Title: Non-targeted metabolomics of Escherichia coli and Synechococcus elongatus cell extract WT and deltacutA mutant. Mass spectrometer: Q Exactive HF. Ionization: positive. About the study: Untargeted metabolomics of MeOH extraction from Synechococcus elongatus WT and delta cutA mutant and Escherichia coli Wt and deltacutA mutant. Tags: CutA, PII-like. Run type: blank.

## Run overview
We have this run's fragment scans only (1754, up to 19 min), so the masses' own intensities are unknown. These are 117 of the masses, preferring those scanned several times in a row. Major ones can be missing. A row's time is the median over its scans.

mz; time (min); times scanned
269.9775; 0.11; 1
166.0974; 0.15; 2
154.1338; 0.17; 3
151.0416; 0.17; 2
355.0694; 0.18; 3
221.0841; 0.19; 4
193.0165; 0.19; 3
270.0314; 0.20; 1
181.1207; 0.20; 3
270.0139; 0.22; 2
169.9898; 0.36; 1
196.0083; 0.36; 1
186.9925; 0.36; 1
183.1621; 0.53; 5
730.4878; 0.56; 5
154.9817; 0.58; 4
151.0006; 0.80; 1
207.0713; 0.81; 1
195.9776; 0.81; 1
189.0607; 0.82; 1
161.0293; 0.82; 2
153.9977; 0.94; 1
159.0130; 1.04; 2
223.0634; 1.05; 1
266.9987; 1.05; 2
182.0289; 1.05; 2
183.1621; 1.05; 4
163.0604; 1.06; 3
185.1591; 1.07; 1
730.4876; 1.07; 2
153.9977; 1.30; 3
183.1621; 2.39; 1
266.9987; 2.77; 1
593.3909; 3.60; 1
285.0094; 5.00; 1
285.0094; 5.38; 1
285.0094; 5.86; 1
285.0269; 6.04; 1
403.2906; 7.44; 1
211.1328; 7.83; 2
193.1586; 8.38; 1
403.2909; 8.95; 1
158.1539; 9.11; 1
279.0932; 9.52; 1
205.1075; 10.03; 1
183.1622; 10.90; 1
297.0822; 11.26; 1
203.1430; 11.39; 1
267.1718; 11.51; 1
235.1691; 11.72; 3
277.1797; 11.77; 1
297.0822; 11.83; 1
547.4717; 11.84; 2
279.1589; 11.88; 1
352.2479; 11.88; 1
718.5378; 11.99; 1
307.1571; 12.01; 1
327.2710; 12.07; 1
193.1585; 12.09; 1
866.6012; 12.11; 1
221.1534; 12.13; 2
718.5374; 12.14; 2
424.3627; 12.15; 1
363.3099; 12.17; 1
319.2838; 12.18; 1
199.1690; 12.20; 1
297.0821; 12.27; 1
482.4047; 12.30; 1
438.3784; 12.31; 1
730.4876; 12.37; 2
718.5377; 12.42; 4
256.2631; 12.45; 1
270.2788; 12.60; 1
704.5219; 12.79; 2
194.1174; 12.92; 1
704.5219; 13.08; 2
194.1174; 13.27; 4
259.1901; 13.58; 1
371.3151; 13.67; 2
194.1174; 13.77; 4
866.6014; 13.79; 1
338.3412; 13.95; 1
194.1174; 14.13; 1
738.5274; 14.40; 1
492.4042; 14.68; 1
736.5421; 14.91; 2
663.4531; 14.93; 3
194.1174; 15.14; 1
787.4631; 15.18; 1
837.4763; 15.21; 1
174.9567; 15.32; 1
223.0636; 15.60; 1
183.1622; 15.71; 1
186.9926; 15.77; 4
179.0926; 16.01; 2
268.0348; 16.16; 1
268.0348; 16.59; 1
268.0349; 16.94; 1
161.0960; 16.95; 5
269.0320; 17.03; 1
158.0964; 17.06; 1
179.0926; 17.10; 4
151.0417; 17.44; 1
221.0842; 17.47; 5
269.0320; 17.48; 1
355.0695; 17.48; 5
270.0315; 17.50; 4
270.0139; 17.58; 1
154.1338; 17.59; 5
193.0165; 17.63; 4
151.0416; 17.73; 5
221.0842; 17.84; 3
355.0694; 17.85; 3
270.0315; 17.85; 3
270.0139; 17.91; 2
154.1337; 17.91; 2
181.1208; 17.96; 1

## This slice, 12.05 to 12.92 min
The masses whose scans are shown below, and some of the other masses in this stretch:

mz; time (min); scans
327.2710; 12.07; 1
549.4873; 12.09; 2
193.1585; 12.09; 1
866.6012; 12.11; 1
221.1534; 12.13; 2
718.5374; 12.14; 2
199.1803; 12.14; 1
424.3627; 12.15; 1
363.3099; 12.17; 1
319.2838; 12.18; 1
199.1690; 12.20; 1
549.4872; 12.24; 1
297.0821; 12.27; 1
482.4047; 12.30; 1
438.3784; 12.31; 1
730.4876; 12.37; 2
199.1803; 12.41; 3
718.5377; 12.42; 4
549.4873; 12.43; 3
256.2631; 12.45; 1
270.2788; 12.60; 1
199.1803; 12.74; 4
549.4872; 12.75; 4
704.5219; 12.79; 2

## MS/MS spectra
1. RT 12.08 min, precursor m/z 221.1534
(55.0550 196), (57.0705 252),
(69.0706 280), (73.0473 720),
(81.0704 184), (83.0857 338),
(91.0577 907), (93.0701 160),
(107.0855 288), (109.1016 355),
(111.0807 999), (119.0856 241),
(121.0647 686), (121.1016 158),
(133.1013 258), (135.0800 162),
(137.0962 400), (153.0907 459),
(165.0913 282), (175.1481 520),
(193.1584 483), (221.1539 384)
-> The ion is C14H21O2+. Confidence 1.00.
Fragment ions: 221.1539 C14H21O2+ (precursor) | 193.1584 C13H21O+ loss of CO | 175.1481 C13H19+ loss of CH2O2 | 165.0913 C10H13O2+ loss of C4H8 | 153.0907 C9H13O2+ loss of C5H8 | 137.0962 C9H13O+ loss of C5H8O | 135.0800 C9H11O+ loss of C5H10O | 133.1013 C10H13+ loss of C4H8O2 | 121.1016 C9H13+ | 121.0647 C8H9O+ | 119.0856 C9H11+ | 111.0807 C7H11O+ | 109.1016 C8H13+ | 107.0855 C8H11+ | 93.0701 C7H9+ | 83.0857 C6H11+ | 81.0704 C6H9+ | 69.0706 C5H9+ | 57.0705 C4H9+ | 55.0550 C4H7+

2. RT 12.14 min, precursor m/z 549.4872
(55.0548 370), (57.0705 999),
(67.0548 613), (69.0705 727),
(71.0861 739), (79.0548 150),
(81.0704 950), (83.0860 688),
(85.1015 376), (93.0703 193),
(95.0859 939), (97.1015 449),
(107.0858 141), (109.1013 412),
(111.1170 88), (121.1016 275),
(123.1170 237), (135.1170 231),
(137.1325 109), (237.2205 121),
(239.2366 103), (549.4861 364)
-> C35H65O4+; most likely C35H66O5 as [M+H-H2O]+. No structure assigned. Confidence 0.97.
Fragment ions: 549.4861 C35H65O4+ (precursor) | 239.2366 C16H31O+ | 137.1325 C10H17+ | 135.1170 C10H15+ | 123.1170 C9H15+ | 121.1016 C9H13+ | 111.1170 C8H15+ | 109.1013 C8H13+ | 107.0858 C8H11+ | 97.1015 C7H13+ | 95.0859 C7H11+ | 93.0703 C7H9+ | 85.1015 C6H13+ | 83.0860 C6H11+ | 81.0704 C6H9+ | 79.0548 C6H7+ | 71.0861 C5H11+ | 69.0705 C5H9+ | 67.0548 C5H7+ | 57.0705 C4H9+ | 55.0548 C4H7+

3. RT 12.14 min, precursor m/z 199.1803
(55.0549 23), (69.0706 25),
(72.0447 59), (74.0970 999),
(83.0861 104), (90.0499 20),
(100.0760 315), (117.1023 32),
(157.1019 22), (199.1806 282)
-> C11H23N2O+; most likely C11H22N2O as [M+H]+. No structure assigned. Confidence 0.96.
Structure candidates for C11H22N2O [M+H]+, most likely first: 3-cyclohexyl-1,1-diethylurea, CCN(CC)C(=O)NC1CCCCC1, p=0.20 | other, p=0.80
Fragment ions: 199.1806 C11H23N2O+ (precursor) | 100.0760 C5H10NO+ loss of C6H13N | 83.0861 C6H11+ | 74.0970 C4H12N+ | 72.0447 C3H6NO+

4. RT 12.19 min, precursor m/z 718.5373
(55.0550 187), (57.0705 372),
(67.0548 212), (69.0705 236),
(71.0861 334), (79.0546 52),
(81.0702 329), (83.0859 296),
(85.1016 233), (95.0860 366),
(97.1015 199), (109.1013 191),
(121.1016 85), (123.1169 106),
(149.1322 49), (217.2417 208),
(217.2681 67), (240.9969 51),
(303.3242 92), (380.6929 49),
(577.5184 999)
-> phosphatidylethanolamine; PE 34:1; C39H76NO8P; [M+H]+.
Fragment ions: 577.5184 C37H69O4+ | 149.1322 C11H17+ | 123.1169 C9H15+ | 121.1016 C9H13+ | 109.1013 C8H13+ | 97.1015 C7H13+ | 95.0860 C7H11+ | 85.1016 C6H13+ | 83.0859 C6H11+ | 81.0702 C6H9+ | 79.0546 C6H7+ | 71.0861 C5H11+ | 69.0705 C5H9+ | 67.0548 C5H7+ | 57.0705 C4H9+ | 55.0550 C4H7+

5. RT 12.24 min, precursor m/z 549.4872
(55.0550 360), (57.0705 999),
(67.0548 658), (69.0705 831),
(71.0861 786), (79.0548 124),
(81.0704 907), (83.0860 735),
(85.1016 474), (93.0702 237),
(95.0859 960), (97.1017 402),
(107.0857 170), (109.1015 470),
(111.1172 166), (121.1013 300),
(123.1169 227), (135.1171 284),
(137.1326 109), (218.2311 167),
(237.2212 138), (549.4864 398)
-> C35H65O4+; most likely C35H66O5 as [M+H-H2O]+. No structure assigned. Confidence 0.97.
Fragment ions: 549.4864 C35H65O4+ (precursor) | 237.2212 C16H29O+ | 137.1326 C10H17+ | 135.1171 C10H15+ | 123.1169 C9H15+ | 121.1013 C9H13+ | 111.1172 C8H15+ | 109.1015 C8H13+ | 107.0857 C8H11+ | 97.1017 C7H13+ | 95.0859 C7H11+ | 93.0702 C7H9+ | 85.1016 C6H13+ | 83.0860 C6H11+ | 81.0704 C6H9+ | 79.0548 C6H7+ | 71.0861 C5H11+ | 69.0705 C5H9+ | 67.0548 C5H7+ | 57.0705 C4H9+ | 55.0550 C4H7+

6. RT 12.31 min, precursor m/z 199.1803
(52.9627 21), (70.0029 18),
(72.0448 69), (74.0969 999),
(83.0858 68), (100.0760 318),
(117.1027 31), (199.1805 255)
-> C11H23N2O+; most likely C11H22N2O as [M+H]+. No structure assigned. Confidence 0.96. Likely class: Organic carbonic acids and derivatives.
Structure candidates for C11H22N2O [M+H]+, most likely first: 3-cyclohexyl-1,1-diethylurea, CCN(CC)C(=O)NC1CCCCC1, p=0.20 | other, p=0.80
Fragment ions: 199.1805 C11H23N2O+ (precursor) | 100.0760 C5H10NO+ loss of C6H13N | 83.0858 C6H11+ | 74.0969 C4H12N+ | 72.0448 C3H6NO+

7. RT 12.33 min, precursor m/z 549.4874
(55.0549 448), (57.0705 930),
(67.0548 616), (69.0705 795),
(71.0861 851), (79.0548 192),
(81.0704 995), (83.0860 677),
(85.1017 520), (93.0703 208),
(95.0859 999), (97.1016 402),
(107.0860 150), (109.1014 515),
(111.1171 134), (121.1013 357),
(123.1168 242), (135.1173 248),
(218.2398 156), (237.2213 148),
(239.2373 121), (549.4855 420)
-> C35H65O4+; most likely C35H66O5 as [M+H-H2O]+. No structure assigned. Confidence 0.97.
Fragment ions: 549.4855 C35H65O4+ (precursor) | 239.2373 C16H31O+ | 237.2213 C16H29O+ | 135.1173 C10H15+ | 123.1168 C9H15+ | 121.1013 C9H13+ | 111.1171 C8H15+ | 109.1014 C8H13+ | 107.0860 C8H11+ | 97.1016 C7H13+ | 95.0859 C7H11+ | 93.0703 C7H9+ | 85.1017 C6H13+ | 83.0860 C6H11+ | 81.0704 C6H9+ | 79.0548 C6H7+ | 71.0861 C5H11+ | 69.0705 C5H9+ | 67.0548 C5H7+ | 57.0705 C4H9+ | 55.0549 C4H7+

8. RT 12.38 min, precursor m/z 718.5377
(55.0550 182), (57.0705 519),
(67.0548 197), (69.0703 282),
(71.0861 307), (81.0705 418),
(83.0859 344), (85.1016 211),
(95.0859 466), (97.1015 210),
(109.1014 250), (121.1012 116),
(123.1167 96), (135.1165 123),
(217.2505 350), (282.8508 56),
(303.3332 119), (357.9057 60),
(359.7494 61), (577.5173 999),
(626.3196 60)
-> Fragments are those of a phosphatidylethanolamine. Mass fits PE 34:1, C39H76NO8P, as [M+H]+.
Fragment ions: 135.1165 C10H15+ | 123.1167 C9H15+ | 121.1012 C9H13+ | 109.1014 C8H13+ | 97.1015 C7H13+ | 95.0859 C7H11+ | 85.1016 C6H13+ | 83.0859 C6H11+ | 81.0705 C6H9+ | 71.0861 C5H11+ | 69.0703 C5H9+ | 67.0548 C5H7+ | 57.0705 C4H9+ | 55.0550 C4H7+

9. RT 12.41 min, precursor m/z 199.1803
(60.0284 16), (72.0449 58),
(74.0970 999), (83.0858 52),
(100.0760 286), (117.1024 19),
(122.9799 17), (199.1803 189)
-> C11H23N2O+; most likely C11H22N2O as [M+H]+. No structure assigned. Confidence 0.96.
Structure candidates for C11H22N2O [M+H]+, most likely first: 3-cyclohexyl-1,1-diethylurea, CCN(CC)C(=O)NC1CCCCC1, p=0.20 | other, p=0.80
Fragment ions: 199.1803 C11H23N2O+ (precursor) | 100.0760 C5H10NO+ loss of C6H13N | 83.0858 C6H11+ | 74.0970 C4H12N+ | 72.0449 C3H6NO+

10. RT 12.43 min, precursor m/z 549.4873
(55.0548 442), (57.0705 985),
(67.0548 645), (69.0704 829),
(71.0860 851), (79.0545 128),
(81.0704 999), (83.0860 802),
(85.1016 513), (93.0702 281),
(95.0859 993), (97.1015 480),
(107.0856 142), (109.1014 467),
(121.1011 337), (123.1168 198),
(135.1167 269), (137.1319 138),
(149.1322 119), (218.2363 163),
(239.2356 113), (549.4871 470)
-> C35H65O4+; most likely C35H66O5 as [M+H-H2O]+. No structure assigned. Confidence 0.97.
Fragment ions: 549.4871 C35H65O4+ (precursor) | 149.1322 C11H17+ | 137.1319 C10H17+ | 135.1167 C10H15+ | 123.1168 C9H15+ | 121.1011 C9H13+ | 109.1014 C8H13+ | 107.0856 C8H11+ | 97.1015 C7H13+ | 95.0859 C7H11+ | 93.0702 C7H9+ | 85.1016 C6H13+ | 83.0860 C6H11+ | 81.0704 C6H9+ | 79.0545 C6H7+ | 71.0860 C5H11+ | 69.0704 C5H9+ | 67.0548 C5H7+ | 57.0705 C4H9+ | 55.0548 C4H7+

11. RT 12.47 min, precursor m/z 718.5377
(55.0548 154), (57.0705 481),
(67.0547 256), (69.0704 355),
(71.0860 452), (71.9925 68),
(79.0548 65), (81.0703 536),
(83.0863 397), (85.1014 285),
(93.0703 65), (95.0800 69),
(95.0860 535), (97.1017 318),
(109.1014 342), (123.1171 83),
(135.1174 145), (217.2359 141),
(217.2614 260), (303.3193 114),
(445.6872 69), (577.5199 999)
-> Level 3: PE 34:1 | C39H76NO8P | [M+H]+. Only the total of carbons and double bonds is known.
Fragment ions: 577.5199 C37H69O4+ | 135.1174 C10H15+ | 123.1171 C9H15+ | 109.1014 C8H13+ | 97.1017 C7H13+ | 95.0860 C7H11+ | 93.0703 C7H9+ | 85.1014 C6H13+ | 83.0863 C6H11+ | 81.0703 C6H9+ | 79.0548 C6H7+ | 71.0860 C5H11+ | 69.0704 C5H9+ | 67.0547 C5H7+ | 57.0705 C4H9+ | 55.0548 C4H7+

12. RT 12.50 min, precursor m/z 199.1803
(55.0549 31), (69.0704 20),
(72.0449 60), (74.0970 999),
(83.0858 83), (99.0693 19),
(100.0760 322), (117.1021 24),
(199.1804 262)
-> C11H23N2O+; most likely C11H22N2O as [M+H]+. No structure assigned. Confidence 0.96.
Structure candidates for C11H22N2O [M+H]+, most likely first: 3-cyclohexyl-1,1-diethylurea, CCN(CC)C(=O)NC1CCCCC1, p=0.20 | other, p=0.80
Fragment ions: 199.1804 C11H23N2O+ (precursor) | 100.0760 C5H10NO+ loss of C6H13N | 83.0858 C6H11+ | 74.0970 C4H12N+ | 72.0449 C3H6NO+

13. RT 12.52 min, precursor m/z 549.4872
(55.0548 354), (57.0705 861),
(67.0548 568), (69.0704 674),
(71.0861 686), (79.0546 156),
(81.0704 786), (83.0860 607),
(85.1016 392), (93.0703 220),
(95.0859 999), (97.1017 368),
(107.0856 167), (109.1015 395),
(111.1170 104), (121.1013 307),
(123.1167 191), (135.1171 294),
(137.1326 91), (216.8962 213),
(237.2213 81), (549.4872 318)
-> C35H65O4+; most likely C35H66O5 as [M+H-H2O]+. No structure assigned. Confidence 0.97. Likely class: Glycerolipids.
Fragment ions: 549.4872 C35H65O4+ (precursor) | 237.2213 C16H29O+ | 137.1326 C10H17+ | 135.1171 C10H15+ | 123.1167 C9H15+ | 121.1013 C9H13+ | 111.1170 C8H15+ | 109.1015 C8H13+ | 107.0856 C8H11+ | 97.1017 C7H13+ | 95.0859 C7H11+ | 93.0703 C7H9+ | 85.1016 C6H13+ | 83.0860 C6H11+ | 81.0704 C6H9+ | 79.0546 C6H7+ | 71.0861 C5H11+ | 69.0704 C5H9+ | 67.0548 C5H7+ | 57.0705 C4H9+ | 55.0548 C4H7+

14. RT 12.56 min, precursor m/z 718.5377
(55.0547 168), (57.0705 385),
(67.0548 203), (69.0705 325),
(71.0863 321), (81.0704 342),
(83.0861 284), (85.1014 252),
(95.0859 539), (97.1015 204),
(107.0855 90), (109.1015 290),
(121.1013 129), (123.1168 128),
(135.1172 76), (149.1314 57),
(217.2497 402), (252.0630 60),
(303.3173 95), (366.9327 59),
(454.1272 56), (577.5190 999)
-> Lipid: PE 34:1 (C39H76NO8P, [M+H]+). Only the total of carbons and double bonds is known.
Fragment ions: 577.5190 C37H69O4+ | 252.0630 C8H15NO6P+ | 135.1172 C10H15+ | 123.1168 C9H15+ | 121.1013 C9H13+ | 109.1015 C8H13+ | 107.0855 C8H11+ | 97.1015 C7H13+ | 95.0859 C7H11+ | 85.1014 C6H13+ | 83.0861 C6H11+ | 81.0704 C6H9+ | 71.0863 C5H11+ | 69.0705 C5H9+ | 67.0548 C5H7+ | 57.0705 C4H9+ | 55.0547 C4H7+

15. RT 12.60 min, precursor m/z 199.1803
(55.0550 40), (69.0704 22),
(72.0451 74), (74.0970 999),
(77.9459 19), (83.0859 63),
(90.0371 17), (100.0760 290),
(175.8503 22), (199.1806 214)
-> C11H23N2O+; most likely C11H22N2O as [M+H]+. No structure assigned. Confidence 0.96.
Structure candidates for C11H22N2O [M+H]+, most likely first: 3-cyclohexyl-1,1-diethylurea, CCN(CC)C(=O)NC1CCCCC1, p=0.20 | other, p=0.80
Fragment ions: 199.1806 C11H23N2O+ (precursor) | 100.0760 C5H10NO+ loss of C6H13N | 83.0859 C6H11+ | 74.0970 C4H12N+ | 72.0451 C3H6NO+ | 55.0550 C4H7+

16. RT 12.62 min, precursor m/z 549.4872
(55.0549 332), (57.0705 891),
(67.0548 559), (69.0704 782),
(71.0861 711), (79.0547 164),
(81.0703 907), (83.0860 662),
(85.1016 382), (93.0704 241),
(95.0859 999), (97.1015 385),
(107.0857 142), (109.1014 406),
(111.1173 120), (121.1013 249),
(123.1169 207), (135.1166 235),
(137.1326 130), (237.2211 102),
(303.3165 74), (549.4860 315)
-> C35H65O4+; most likely C35H66O5 as [M+H-H2O]+. No structure assigned. Confidence 0.97.
Fragment ions: 549.4860 C35H65O4+ (precursor) | 237.2211 C16H29O+ | 137.1326 C10H17+ | 135.1166 C10H15+ | 123.1169 C9H15+ | 121.1013 C9H13+ | 111.1173 C8H15+ | 109.1014 C8H13+ | 107.0857 C8H11+ | 97.1015 C7H13+ | 95.0859 C7H11+ | 93.0704 C7H9+ | 85.1016 C6H13+ | 83.0860 C6H11+ | 81.0703 C6H9+ | 79.0547 C6H7+ | 71.0861 C5H11+ | 69.0704 C5H9+ | 67.0548 C5H7+ | 57.0705 C4H9+ | 55.0549 C4H7+

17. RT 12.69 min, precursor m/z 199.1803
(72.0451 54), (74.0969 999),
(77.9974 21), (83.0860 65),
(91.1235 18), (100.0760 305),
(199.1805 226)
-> C11H23N2O+; most likely C11H22N2O as [M+H]+. No structure assigned. Confidence 0.96.
Structure candidates for C11H22N2O [M+H]+, most likely first: 3-cyclohexyl-1,1-diethylurea, CCN(CC)C(=O)NC1CCCCC1, p=0.20 | other, p=0.80
Fragment ions: 199.1805 C11H23N2O+ (precursor) | 100.0760 C5H10NO+ loss of C6H13N | 83.0860 C6H11+ | 74.0969 C4H12N+ | 72.0451 C3H6NO+

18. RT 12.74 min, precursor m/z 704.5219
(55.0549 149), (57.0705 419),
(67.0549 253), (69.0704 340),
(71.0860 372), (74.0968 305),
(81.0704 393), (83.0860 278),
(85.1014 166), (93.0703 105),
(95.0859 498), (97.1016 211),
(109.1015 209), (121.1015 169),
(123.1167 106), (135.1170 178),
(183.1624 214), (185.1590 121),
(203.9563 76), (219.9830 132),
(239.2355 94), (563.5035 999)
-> Fragments are those of a phosphatidylethanolamine. Mass fits PE 33:1, C38H74NO8P, as [M+H]+.
Fragment ions: 563.5035 C36H67O4+ | 135.1170 C10H15+ | 123.1167 C9H15+ | 121.1015 C9H13+ | 109.1015 C8H13+ | 97.1016 C7H13+ | 95.0859 C7H11+ | 93.0703 C7H9+ | 85.1014 C6H13+ | 83.0860 C6H11+ | 81.0704 C6H9+ | 74.0968 C4H12N+ | 71.0860 C5H11+ | 69.0704 C5H9+ | 67.0549 C5H7+ | 57.0705 C4H9+ | 55.0549 C4H7+

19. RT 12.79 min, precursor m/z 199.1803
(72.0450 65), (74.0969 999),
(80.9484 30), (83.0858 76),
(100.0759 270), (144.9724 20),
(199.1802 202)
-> C11H23N2O+; most likely C11H22N2O as [M+H]+. No structure assigned. Confidence 0.96.
Structure candidates for C11H22N2O [M+H]+, most likely first: 3-cyclohexyl-1,1-diethylurea, CCN(CC)C(=O)NC1CCCCC1, p=0.20 | other, p=0.80
Fragment ions: 199.1802 C11H23N2O+ (precursor) | 100.0759 C5H10NO+ loss of C6H13N | 83.0858 C6H11+ | 74.0969 C4H12N+ | 72.0450 C3H6NO+

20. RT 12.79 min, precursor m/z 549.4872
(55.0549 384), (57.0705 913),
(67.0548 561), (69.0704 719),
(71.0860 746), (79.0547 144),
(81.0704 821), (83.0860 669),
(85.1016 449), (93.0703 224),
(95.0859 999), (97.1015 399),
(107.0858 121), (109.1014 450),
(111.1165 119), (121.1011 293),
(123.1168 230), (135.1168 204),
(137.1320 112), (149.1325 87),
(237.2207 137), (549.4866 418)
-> C35H65O4+; most likely C35H66O5 as [M+H-H2O]+. No structure assigned. Confidence 0.97.
Fragment ions: 549.4866 C35H65O4+ (precursor) | 237.2207 C16H29O+ | 149.1325 C11H17+ | 137.1320 C10H17+ | 135.1168 C10H15+ | 123.1168 C9H15+ | 121.1011 C9H13+ | 111.1165 C8H15+ | 109.1014 C8H13+ | 107.0858 C8H11+ | 97.1015 C7H13+ | 95.0859 C7H11+ | 93.0703 C7H9+ | 85.1016 C6H13+ | 83.0860 C6H11+ | 81.0704 C6H9+ | 79.0547 C6H7+ | 71.0860 C5H11+ | 69.0704 C5H9+ | 67.0548 C5H7+ | 57.0705 C4H9+ | 55.0549 C4H7+

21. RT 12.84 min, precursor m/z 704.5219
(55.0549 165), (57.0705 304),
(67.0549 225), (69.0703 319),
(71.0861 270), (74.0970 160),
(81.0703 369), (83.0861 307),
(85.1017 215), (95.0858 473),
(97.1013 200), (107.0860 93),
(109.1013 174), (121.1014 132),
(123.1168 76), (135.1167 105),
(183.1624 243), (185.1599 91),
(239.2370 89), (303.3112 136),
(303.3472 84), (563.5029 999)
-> Level 3: PE 33:1 | C38H74NO8P | [M+H]+.
Fragment ions: 563.5029 C36H67O4+ | 239.2370 C16H31O+ | 135.1167 C10H15+ | 123.1168 C9H15+ | 121.1014 C9H13+ | 109.1013 C8H13+ | 107.0860 C8H11+ | 97.1013 C7H13+ | 95.0858 C7H11+ | 85.1017 C6H13+ | 83.0861 C6H11+ | 81.0703 C6H9+ | 74.0970 C4H12N+ | 71.0861 C5H11+ | 69.0703 C5H9+ | 67.0549 C5H7+ | 57.0705 C4H9+ | 55.0549 C4H7+

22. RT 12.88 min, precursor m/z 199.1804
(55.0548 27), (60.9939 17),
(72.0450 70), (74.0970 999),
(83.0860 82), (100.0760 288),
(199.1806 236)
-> C11H23N2O+; most likely C11H22N2O as [M+H]+. No structure assigned. Confidence 0.96.
Structure candidates for C11H22N2O [M+H]+, most likely first: 3-cyclohexyl-1,1-diethylurea, CCN(CC)C(=O)NC1CCCCC1, p=0.20 | other, p=0.80
Fragment ions: 199.1806 C11H23N2O+ (precursor) | 100.0760 C5H10NO+ loss of C6H13N | 83.0860 C6H11+ | 74.0970 C4H12N+ | 72.0450 C3H6NO+

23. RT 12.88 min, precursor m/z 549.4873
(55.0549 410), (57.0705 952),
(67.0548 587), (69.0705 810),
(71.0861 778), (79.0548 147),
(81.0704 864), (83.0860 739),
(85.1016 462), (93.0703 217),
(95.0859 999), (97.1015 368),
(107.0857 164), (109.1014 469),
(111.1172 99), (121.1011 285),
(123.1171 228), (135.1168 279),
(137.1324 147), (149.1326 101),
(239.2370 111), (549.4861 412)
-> C35H65O4+; most likely C35H66O5 as [M+H-H2O]+. No structure assigned. Confidence 0.97.
Fragment ions: 549.4861 C35H65O4+ (precursor) | 239.2370 C16H31O+ | 149.1326 C11H17+ | 137.1324 C10H17+ | 135.1168 C10H15+ | 123.1171 C9H15+ | 121.1011 C9H13+ | 111.1172 C8H15+ | 109.1014 C8H13+ | 107.0857 C8H11+ | 97.1015 C7H13+ | 95.0859 C7H11+ | 93.0703 C7H9+ | 85.1016 C6H13+ | 83.0860 C6H11+ | 81.0704 C6H9+ | 79.0548 C6H7+ | 71.0861 C5H11+ | 69.0705 C5H9+ | 67.0548 C5H7+ | 57.0705 C4H9+ | 55.0549 C4H7+

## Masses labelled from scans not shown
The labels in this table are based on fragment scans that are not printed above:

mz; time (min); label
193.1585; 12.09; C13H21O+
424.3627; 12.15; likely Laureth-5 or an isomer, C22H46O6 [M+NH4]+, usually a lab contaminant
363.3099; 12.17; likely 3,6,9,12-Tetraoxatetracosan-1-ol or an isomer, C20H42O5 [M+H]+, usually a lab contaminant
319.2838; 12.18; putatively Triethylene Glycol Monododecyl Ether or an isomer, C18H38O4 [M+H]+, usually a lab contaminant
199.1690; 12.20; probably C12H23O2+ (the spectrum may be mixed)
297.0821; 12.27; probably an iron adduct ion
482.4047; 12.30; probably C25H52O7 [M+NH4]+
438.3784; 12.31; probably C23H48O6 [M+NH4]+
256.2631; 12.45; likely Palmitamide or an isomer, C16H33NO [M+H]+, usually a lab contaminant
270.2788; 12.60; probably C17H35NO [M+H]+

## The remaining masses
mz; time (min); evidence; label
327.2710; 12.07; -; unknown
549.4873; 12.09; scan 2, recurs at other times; probably C35H66O5 [M+H-H2O]+ (perhaps background, or a peak's tail)
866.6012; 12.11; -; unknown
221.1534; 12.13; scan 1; C14H21O2+
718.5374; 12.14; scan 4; PE 34:1, C39H76NO8P [M+H]+
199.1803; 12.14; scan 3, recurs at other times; probably C11H22N2O [M+H]+ (perhaps background, or a peak's tail)
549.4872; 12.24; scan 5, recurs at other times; probably C35H66O5 [M+H-H2O]+ (perhaps background, or a peak's tail)
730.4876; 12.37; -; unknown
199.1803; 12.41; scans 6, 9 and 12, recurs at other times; probably C11H22N2O [M+H]+ (perhaps background, or a peak's tail)
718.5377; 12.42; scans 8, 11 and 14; PE 34:1, C39H76NO8P [M+H]+
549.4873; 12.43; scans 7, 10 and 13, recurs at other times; probably C35H66O5 [M+H-H2O]+ (perhaps background, or a peak's tail)
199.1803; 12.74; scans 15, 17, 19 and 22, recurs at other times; probably C11H22N2O [M+H]+ (perhaps background, or a peak's tail)
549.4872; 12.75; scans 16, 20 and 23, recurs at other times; probably C35H66O5 [M+H-H2O]+ (perhaps background, or a peak's tail)
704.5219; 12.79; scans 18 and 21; PE 33:1, C38H74NO8P [M+H]+